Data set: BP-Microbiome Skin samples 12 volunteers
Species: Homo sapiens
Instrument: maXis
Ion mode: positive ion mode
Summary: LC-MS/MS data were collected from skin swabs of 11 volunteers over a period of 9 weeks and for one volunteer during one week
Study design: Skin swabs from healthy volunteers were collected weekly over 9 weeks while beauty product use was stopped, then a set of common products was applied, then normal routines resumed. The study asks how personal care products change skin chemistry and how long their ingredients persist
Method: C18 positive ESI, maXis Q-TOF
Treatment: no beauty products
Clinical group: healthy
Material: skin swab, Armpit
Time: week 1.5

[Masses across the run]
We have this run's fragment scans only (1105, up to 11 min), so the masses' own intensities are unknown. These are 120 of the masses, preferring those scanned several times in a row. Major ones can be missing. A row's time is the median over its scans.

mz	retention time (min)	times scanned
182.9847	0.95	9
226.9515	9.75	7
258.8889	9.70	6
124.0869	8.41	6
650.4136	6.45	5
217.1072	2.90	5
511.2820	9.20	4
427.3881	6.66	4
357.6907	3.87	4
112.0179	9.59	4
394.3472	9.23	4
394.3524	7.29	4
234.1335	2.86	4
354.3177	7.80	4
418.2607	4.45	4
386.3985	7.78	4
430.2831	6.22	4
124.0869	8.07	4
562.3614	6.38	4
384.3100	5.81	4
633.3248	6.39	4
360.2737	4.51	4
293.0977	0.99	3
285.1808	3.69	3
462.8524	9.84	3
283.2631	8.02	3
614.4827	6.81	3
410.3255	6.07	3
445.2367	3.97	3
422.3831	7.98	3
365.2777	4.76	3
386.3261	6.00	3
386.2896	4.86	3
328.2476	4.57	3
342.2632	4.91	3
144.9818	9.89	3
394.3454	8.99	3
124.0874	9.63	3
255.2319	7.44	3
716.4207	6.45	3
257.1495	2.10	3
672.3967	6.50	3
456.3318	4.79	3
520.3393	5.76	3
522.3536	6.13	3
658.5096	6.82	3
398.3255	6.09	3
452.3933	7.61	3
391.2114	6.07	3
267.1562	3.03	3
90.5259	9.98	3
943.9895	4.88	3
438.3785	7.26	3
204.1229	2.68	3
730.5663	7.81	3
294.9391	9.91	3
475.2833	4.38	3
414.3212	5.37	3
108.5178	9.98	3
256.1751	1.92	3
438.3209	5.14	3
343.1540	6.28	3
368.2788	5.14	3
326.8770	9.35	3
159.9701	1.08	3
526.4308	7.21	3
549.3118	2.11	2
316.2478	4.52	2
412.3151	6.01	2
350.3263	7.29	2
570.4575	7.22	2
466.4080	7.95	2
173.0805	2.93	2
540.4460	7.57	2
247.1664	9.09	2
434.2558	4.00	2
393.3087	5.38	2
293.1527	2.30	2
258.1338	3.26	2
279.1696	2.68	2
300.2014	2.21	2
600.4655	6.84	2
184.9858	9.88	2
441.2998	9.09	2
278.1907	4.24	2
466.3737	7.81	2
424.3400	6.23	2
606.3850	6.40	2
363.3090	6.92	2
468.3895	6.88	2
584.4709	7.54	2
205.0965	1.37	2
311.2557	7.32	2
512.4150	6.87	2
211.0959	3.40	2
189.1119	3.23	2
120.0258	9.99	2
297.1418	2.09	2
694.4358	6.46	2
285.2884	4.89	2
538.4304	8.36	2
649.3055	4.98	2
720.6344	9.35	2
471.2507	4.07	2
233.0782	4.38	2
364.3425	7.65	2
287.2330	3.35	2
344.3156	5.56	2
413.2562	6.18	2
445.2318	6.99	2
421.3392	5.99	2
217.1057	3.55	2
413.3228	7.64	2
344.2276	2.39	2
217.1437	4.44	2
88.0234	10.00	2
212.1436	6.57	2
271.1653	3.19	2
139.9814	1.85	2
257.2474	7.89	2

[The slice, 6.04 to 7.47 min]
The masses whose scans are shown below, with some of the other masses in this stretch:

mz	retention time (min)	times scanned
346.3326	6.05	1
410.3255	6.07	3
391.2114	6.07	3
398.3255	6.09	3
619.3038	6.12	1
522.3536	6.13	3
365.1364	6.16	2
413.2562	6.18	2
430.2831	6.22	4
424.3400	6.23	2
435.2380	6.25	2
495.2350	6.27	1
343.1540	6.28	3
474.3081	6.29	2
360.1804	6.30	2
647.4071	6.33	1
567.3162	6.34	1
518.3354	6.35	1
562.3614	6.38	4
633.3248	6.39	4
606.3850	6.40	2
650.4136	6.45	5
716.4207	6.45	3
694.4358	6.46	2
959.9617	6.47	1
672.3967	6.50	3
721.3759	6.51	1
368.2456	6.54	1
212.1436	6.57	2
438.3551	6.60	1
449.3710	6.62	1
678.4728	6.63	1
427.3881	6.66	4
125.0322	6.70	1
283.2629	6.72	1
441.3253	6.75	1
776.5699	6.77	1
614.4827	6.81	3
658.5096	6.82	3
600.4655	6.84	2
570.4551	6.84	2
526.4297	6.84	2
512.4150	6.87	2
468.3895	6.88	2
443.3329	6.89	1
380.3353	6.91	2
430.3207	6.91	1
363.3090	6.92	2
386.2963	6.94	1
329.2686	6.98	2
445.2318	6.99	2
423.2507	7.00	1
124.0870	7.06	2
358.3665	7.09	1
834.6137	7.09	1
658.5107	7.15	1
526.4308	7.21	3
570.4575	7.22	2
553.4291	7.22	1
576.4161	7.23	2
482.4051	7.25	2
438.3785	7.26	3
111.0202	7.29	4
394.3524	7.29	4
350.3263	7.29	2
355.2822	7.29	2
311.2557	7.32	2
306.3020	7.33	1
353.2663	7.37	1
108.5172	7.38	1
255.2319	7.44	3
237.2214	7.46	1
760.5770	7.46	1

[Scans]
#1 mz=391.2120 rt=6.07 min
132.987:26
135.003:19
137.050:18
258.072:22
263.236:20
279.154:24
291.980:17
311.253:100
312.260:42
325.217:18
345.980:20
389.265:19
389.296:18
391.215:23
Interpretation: Best ion formula, uncertain: C17H36NaO6S+. A better scan would help confirm this. Much of the strong signal is not assigned to this ion.

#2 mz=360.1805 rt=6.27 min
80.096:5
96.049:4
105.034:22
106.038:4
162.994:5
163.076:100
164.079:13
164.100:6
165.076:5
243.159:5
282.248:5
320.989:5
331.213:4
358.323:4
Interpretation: [M+NH4]+ of C20H22O5; probably Di(propylene glycol) dibenzoate, CC(COCC(C)OC(=O)c1ccccc1)OC(=O)c1ccccc1 or a near isomer. A better scan would help confirm this. Confidence 0.79.
Chance of each structure for C20H22O5 [M+NH4]+:
  Di(propylene glycol) dibenzoate, CC(COCC(C)OC(=O)c1ccccc1)OC(=O)c1ccccc1: 0.46
  2-(2-benzoyloxypropoxy)propyl benzoate, CC(COC(=O)c1ccccc1)OCC(C)OC(=O)c1ccccc1: 0.19
  2-(1-benzoyloxypropan-2-yloxy)propyl benzoate, CC(COC(=O)c1ccccc1)OC(C)COC(=O)c1ccccc1: 0.09
  3-(3-benzoyloxypropoxy)propyl benzoate, O=C(OCCCOCCCOC(=O)c1ccccc1)c1ccccc1: 0.08
  other: 0.18
Assigned peaks:
  165.076 C6H13O5+
  163.076 C10H11O2+
  105.034 C7H5O+

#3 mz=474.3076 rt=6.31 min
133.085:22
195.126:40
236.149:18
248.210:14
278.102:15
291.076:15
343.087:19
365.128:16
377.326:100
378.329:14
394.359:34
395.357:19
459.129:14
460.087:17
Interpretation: Best ion formula, uncertain: C21H48NO8S+. A better scan would help confirm this.

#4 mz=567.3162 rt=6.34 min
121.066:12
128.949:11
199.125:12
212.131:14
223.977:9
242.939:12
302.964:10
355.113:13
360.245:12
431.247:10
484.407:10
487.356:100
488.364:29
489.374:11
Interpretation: Tentatively CCCCCCCCCCCCCOCCOCCOCCOCCOCCOCCOS(=O)(=O)O or a related isomer (C25H52O10S, [M+Na]+). A better scan would help confirm this. Confidence 0.64.
Assigned peaks:
  487.356 C25H52NaO7+ (SO3 lost)
  121.066 C8H9O+

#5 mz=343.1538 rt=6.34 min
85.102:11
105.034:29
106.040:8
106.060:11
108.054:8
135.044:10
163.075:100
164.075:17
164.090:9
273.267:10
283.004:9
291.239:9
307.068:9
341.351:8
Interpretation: Elutes with scan 2, and together they fit one molecule, C20H22O5, as [M+NH4]+ there and [M+H]+ here. Tentatively Di(propylene glycol) dibenzoate, CC(COCC(C)OC(=O)c1ccccc1)OC(=O)c1ccccc1 (C20H22O5, [M+H]+). Confidence 0.54.
Chance of each structure for C20H22O5 [M+H]+:
  Di(propylene glycol) dibenzoate, CC(COCC(C)OC(=O)c1ccccc1)OC(=O)c1ccccc1: 0.54
  2-(2-benzoyloxypropoxy)propyl benzoate, CC(COC(=O)c1ccccc1)OCC(C)OC(=O)c1ccccc1: 0.07
  3-(3-benzoyloxypropoxy)propyl benzoate, O=C(OCCCOCCCOC(=O)c1ccccc1)c1ccccc1: 0.06
  other: 0.33
Assigned peaks:
  163.075 C10H11O2+
  135.044 C8H7O2+
  105.034 C7H5O+
  85.102 C6H13+

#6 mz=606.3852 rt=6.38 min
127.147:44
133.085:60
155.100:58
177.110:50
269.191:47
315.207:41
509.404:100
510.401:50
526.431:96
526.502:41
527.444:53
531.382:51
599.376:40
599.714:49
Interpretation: Best ion formula, uncertain: C27H60NO11S+. A better scan would help confirm this.

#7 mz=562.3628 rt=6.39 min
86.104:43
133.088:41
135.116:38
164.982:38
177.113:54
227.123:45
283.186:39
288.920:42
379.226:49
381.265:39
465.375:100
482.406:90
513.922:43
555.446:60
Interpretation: Appears at about the same time as scan 4, and together they fit one molecule, C25H52O10S, as [M+Na]+ there and [M+NH4]+ here. From this scan alone: Best ion formula, uncertain: C28H52NO10+. The call may need more than this one scan. Much of the strong signal is not assigned to this ion.

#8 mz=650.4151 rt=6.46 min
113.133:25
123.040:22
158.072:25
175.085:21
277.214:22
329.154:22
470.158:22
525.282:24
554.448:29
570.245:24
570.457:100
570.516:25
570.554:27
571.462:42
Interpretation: Mass differences fit SO3 to 570.457. Low-mass fragments fit 113.133 C8H17+.

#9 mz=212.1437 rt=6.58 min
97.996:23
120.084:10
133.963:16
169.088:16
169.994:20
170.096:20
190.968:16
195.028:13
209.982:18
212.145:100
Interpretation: Best ion formula, uncertain: C15H18N+.

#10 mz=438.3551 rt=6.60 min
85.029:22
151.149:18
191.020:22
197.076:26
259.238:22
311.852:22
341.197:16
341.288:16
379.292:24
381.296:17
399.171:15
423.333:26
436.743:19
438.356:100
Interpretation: Low-mass fragments fit 151.149 C11H19+, 85.029 C4H5O2+.

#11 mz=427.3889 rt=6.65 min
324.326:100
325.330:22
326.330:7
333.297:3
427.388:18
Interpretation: Tentatively carboxymethyl-dimethyl-[3-(octadecanoylamino)propyl]azanium, CCCCCCCCCCCCCCCCCC(=O)NCCC[N+](C)(C)CC(=O)[O-] or a related isomer (C25H50N2O3, [M+H]+). A better scan would help confirm this. Confidence 0.55.
Assigned peaks:
  427.388 C25H51N2O3+ (precursor)
  324.326 C21H42NO+

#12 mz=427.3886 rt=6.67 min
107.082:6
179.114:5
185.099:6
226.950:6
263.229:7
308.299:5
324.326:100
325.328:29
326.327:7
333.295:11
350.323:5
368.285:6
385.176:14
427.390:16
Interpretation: Tentatively carboxymethyl-dimethyl-[3-(octadecanoylamino)propyl]azanium, CCCCCCCCCCCCCCCCCC(=O)NCCC[N+](C)(C)CC(=O)[O-] or a related isomer (C25H50N2O3, [M+H]+). A better scan would help confirm this. Confidence 0.55.
Assigned peaks:
  427.390 C25H51N2O3+ (precursor)
  324.326 C21H42NO+
  107.082 C3H11N2O2+

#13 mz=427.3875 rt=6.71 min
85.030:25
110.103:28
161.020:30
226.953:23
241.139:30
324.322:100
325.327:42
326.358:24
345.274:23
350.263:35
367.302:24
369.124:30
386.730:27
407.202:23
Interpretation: Ion formula C25H51N2O3+; adduct and structure open. A better scan would help confirm this. Much of the strong signal is not assigned to this ion.

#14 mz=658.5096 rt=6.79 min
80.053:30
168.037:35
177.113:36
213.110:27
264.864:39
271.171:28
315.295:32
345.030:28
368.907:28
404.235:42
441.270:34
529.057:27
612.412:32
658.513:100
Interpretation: Best ion formula, uncertain: C33H72NO11+. A better scan would help confirm this. Much of the strong signal is not assigned to this ion.

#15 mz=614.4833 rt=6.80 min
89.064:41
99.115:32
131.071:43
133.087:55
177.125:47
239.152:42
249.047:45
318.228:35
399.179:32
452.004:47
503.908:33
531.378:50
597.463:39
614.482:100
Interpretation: Best ion formula, uncertain: C31H68NO10+. Much of the strong signal is not assigned to this ion.

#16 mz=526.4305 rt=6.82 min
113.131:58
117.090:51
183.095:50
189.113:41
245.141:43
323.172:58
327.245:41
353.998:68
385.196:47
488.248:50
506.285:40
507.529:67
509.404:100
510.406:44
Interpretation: Mass differences fit NH3 to 509.404.

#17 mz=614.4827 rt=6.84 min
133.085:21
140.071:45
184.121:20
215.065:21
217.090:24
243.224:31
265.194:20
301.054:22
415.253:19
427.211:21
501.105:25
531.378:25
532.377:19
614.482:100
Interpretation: Ion formula C31H68NO10+; adduct and structure open. A better scan would help confirm this.

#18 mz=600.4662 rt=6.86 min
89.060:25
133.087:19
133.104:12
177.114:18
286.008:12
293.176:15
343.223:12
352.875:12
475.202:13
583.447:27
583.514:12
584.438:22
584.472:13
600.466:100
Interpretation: Best ion formula, uncertain: C30H66NO10+.

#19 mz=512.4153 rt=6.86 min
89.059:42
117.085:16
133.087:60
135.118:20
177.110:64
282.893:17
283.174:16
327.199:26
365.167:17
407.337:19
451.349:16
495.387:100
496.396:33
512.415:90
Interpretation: C26H58NO8+; most likely C26H54O8 as [M+NH4]+. No structure assigned.

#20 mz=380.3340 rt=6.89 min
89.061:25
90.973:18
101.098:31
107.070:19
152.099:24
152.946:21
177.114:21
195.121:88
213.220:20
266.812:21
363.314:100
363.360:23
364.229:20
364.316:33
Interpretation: Best ion formula, uncertain: C20H46NO5+. A better scan would help confirm this. Much of the strong signal is not assigned to this ion.

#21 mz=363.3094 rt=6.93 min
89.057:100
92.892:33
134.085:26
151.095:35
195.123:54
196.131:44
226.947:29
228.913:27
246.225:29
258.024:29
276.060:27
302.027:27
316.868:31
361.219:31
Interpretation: Ion formula C20H43O5+; adduct and structure open. A better scan would help confirm this. Much of the strong signal is not assigned to this ion.

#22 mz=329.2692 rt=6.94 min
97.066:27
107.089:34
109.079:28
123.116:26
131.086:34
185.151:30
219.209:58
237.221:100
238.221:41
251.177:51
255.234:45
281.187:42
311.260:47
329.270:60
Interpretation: Best ion formula, uncertain: C19H37O4+. Much of the strong signal is not assigned to this ion.

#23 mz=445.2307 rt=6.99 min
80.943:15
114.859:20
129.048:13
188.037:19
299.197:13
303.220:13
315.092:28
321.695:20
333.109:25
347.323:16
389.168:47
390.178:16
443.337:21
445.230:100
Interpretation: Best ion formula, uncertain: C20H39NaO7P+. Another ion of the same compound would help confirm this.

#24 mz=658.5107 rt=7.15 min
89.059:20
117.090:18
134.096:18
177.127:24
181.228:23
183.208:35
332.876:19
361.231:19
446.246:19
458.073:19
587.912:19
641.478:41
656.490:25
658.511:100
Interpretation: Ion formula C33H72NO11+; adduct and structure open. A better scan would help confirm this.

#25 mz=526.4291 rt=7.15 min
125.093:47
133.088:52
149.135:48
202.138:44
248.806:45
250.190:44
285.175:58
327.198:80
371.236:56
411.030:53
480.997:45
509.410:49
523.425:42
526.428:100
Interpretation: Best ion formula, uncertain: C27H60NO8+. A better scan would help confirm this. Much of the strong signal is not assigned to this ion.

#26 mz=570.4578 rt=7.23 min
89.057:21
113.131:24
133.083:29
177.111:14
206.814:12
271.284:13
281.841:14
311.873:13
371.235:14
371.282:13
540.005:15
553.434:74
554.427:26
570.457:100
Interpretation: Ion formula C29H64NO9+; adduct and structure open. A better scan would help confirm this.

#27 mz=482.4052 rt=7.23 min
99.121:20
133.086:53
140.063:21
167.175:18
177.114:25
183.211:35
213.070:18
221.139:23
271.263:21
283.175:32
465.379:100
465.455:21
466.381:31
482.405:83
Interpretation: Ion formula C25H56NO7+; adduct and structure open. A better scan would help confirm this.

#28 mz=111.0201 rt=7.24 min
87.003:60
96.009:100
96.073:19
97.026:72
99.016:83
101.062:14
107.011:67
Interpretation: Best ion formula, uncertain: C2H8O3P+. A better scan would help confirm this. Much of the strong signal is not assigned to this ion.

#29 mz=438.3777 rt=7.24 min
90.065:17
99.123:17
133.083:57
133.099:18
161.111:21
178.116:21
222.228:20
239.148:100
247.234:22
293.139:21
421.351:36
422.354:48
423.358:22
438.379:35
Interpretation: Best ion formula, uncertain: C23H52NO6+. Another ion of the same compound would help confirm this. Much of the strong signal is not assigned to this ion.

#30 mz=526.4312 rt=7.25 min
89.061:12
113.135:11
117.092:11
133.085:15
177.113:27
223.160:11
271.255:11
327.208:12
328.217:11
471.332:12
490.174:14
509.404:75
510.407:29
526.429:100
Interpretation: Best ion formula, uncertain: C27H60NO8+. A better scan would help confirm this.

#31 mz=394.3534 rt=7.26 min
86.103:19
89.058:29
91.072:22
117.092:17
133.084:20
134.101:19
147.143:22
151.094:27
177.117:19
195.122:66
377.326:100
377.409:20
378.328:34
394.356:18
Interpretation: Ion formula C21H48NO5+; adduct and structure open. A better scan would help confirm this. Much of the strong signal is not assigned to this ion.

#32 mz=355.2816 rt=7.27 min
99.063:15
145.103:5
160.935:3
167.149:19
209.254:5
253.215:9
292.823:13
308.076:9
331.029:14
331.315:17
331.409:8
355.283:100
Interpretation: Best ion formula, uncertain: C21H39O4+. A better scan would help confirm this.

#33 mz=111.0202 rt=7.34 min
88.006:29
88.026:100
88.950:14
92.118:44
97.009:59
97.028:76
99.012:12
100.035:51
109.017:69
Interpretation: Best ion formula, uncertain: C2H8O3P+. A better scan would help confirm this. Much of the strong signal is not assigned to this ion.

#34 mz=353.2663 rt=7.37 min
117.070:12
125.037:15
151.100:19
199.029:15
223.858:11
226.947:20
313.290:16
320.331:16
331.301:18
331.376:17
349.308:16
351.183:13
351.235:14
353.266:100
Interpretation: Best ion formula, uncertain: C19H38NaO4+. Another ion of the same compound would help confirm this. Much of the strong signal is not assigned to this ion.

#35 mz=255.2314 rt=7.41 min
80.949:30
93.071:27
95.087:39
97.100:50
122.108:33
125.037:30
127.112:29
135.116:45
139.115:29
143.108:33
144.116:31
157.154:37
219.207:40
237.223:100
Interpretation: Ion formula C16H31O2+; adduct and structure open.

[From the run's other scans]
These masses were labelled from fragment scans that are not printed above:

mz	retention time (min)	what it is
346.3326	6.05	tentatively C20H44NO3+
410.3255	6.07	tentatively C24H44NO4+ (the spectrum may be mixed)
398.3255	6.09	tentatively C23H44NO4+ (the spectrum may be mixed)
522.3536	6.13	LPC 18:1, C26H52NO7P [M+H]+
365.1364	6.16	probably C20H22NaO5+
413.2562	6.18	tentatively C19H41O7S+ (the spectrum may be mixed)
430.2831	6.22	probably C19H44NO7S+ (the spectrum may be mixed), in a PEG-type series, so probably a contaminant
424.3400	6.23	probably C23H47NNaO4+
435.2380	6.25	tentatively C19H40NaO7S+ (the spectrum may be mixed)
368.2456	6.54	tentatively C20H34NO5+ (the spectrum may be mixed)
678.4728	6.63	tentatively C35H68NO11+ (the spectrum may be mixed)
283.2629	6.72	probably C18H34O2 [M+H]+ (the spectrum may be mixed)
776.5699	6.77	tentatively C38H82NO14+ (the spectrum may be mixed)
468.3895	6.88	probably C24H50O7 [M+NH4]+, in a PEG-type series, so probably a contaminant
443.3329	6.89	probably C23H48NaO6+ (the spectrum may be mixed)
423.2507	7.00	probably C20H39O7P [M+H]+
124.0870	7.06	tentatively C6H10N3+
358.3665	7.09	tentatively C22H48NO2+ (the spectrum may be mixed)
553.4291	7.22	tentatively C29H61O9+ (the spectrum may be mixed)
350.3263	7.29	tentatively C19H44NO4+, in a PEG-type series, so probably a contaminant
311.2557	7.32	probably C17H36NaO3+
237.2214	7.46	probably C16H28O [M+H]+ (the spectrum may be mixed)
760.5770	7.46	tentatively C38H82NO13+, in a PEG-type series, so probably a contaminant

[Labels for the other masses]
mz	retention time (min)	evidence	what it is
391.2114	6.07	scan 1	tentatively C17H36NaO6S+ (the spectrum may be mixed)
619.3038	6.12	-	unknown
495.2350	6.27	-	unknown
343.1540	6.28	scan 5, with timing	probably [M+H]+ of the molecule that gives 360.1804 (likely Di(propylene glycol) dibenzoate or an isomer), usually a lab contaminant
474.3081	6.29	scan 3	tentatively C21H48NO8S+, in a PEG-type series, so probably a contaminant
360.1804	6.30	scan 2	likely Di(propylene glycol) dibenzoate or an isomer, C20H22O5 [M+NH4]+, usually a lab contaminant
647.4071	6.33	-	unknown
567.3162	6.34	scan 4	tentatively CCCCCCCCCCCCCOCCOCCOCCOCCOCCOCCOS(=O)(=O)O or an isomer, C25H52O10S [M+Na]+, usually a lab contaminant
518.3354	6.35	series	likely an ethoxylated polymer, in a series 44.026 Da apart in neutral mass
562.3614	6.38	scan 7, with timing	tentatively C28H52NO10+ (the spectrum may be mixed), though it may just be [M+NH4]+ of the molecule that gives 567.3162 (tentatively CCCCCCCCCCCCCOCCOCCOCCOCCOCCOCCOS(=O)(=O)O or an isomer), usually a lab contaminant
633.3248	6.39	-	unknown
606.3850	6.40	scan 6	tentatively C27H60NO11S+, in a PEG-type series, so probably a contaminant
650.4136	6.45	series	likely an ethoxylated polymer, in a series 44.026 Da apart in neutral mass
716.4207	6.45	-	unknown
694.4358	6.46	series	likely an ethoxylated polymer, in a series 44.026 Da apart in neutral mass
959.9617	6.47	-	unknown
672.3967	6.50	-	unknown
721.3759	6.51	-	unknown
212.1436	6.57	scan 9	tentatively C15H18N+
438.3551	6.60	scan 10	unknown
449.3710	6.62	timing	probably [M+Na]+ of the molecule that gives 427.3881 (C25H50N2O3), usually a lab contaminant
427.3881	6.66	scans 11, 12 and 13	tentatively carboxymethyl-dimethyl-[3-(octadecanoylamino)propyl]azanium or an isomer, C25H50N2O3 [M+H]+, usually a lab contaminant
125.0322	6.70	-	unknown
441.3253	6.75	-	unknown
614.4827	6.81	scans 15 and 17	tentatively C31H68NO10+ (the spectrum may be mixed), in a PEG-type series, so probably a contaminant
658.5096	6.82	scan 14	tentatively C33H72NO11+ (the spectrum may be mixed), in a PEG-type series, so probably a contaminant
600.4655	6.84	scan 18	tentatively C30H66NO10+, in a PEG-type series, so probably a contaminant
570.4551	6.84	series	likely an ethoxylated polymer, in a series 44.026 Da apart in neutral mass
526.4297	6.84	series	likely an ethoxylated polymer, in a series 44.026 Da apart in neutral mass
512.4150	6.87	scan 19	probably C26H54O8 [M+NH4]+, in a PEG-type series, so probably a contaminant
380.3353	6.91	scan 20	tentatively C20H46NO5+ (the spectrum may be mixed), in a PEG-type series, so probably a contaminant
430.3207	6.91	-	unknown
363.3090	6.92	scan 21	probably C20H43O5+ (the spectrum may be mixed)
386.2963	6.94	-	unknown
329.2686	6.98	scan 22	tentatively C19H37O4+ (the spectrum may be mixed)
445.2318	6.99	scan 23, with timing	probably [M+Na]+ of the molecule that gives 423.2507 (C20H39O7P)
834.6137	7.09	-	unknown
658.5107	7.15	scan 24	probably C33H72NO11+, in a PEG-type series, so probably a contaminant
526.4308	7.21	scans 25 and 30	tentatively C27H60NO8+ (the spectrum may be mixed), in a PEG-type series, so probably a contaminant
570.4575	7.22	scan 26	probably C29H64NO9+, in a PEG-type series, so probably a contaminant
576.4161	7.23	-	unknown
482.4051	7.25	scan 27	probably C25H56NO7+, in a PEG-type series, so probably a contaminant
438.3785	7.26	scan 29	tentatively C23H52NO6+ (the spectrum may be mixed), in a PEG-type series, so probably a contaminant
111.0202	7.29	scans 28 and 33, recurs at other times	tentatively C2H8O3P+ (the spectrum may be mixed) (perhaps background, or a peak's tail)
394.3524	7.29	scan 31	probably C21H48NO5+ (the spectrum may be mixed), in a PEG-type series, so probably a contaminant
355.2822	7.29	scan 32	tentatively C21H39O4+
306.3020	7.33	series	likely an ethoxylated polymer, in a series 44.026 Da apart in neutral mass
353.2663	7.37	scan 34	tentatively C19H38NaO4+ (the spectrum may be mixed)
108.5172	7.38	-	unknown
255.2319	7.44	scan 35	probably C16H31O2+

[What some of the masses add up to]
- At 6.30 min, 2 masses probably come from one molecule, likely Di(propylene glycol) dibenzoate or an isomer (C20H22O5), usually a lab contaminant: 360.1804 [M+NH4]+ and 343.1540 [M+H]+.
- At 6.66 min, 2 masses probably come from one molecule, tentatively carboxymethyl-dimethyl-[3-(octadecanoylamino)propyl]azanium or an isomer (C25H50N2O3), usually a lab contaminant: 427.3881 [M+H]+ and 449.3710 [M+Na]+.
- At 7.00 min, 2 masses probably come from one molecule, C20H39O7P: 423.2507 [M+H]+ and 445.2318 [M+Na]+.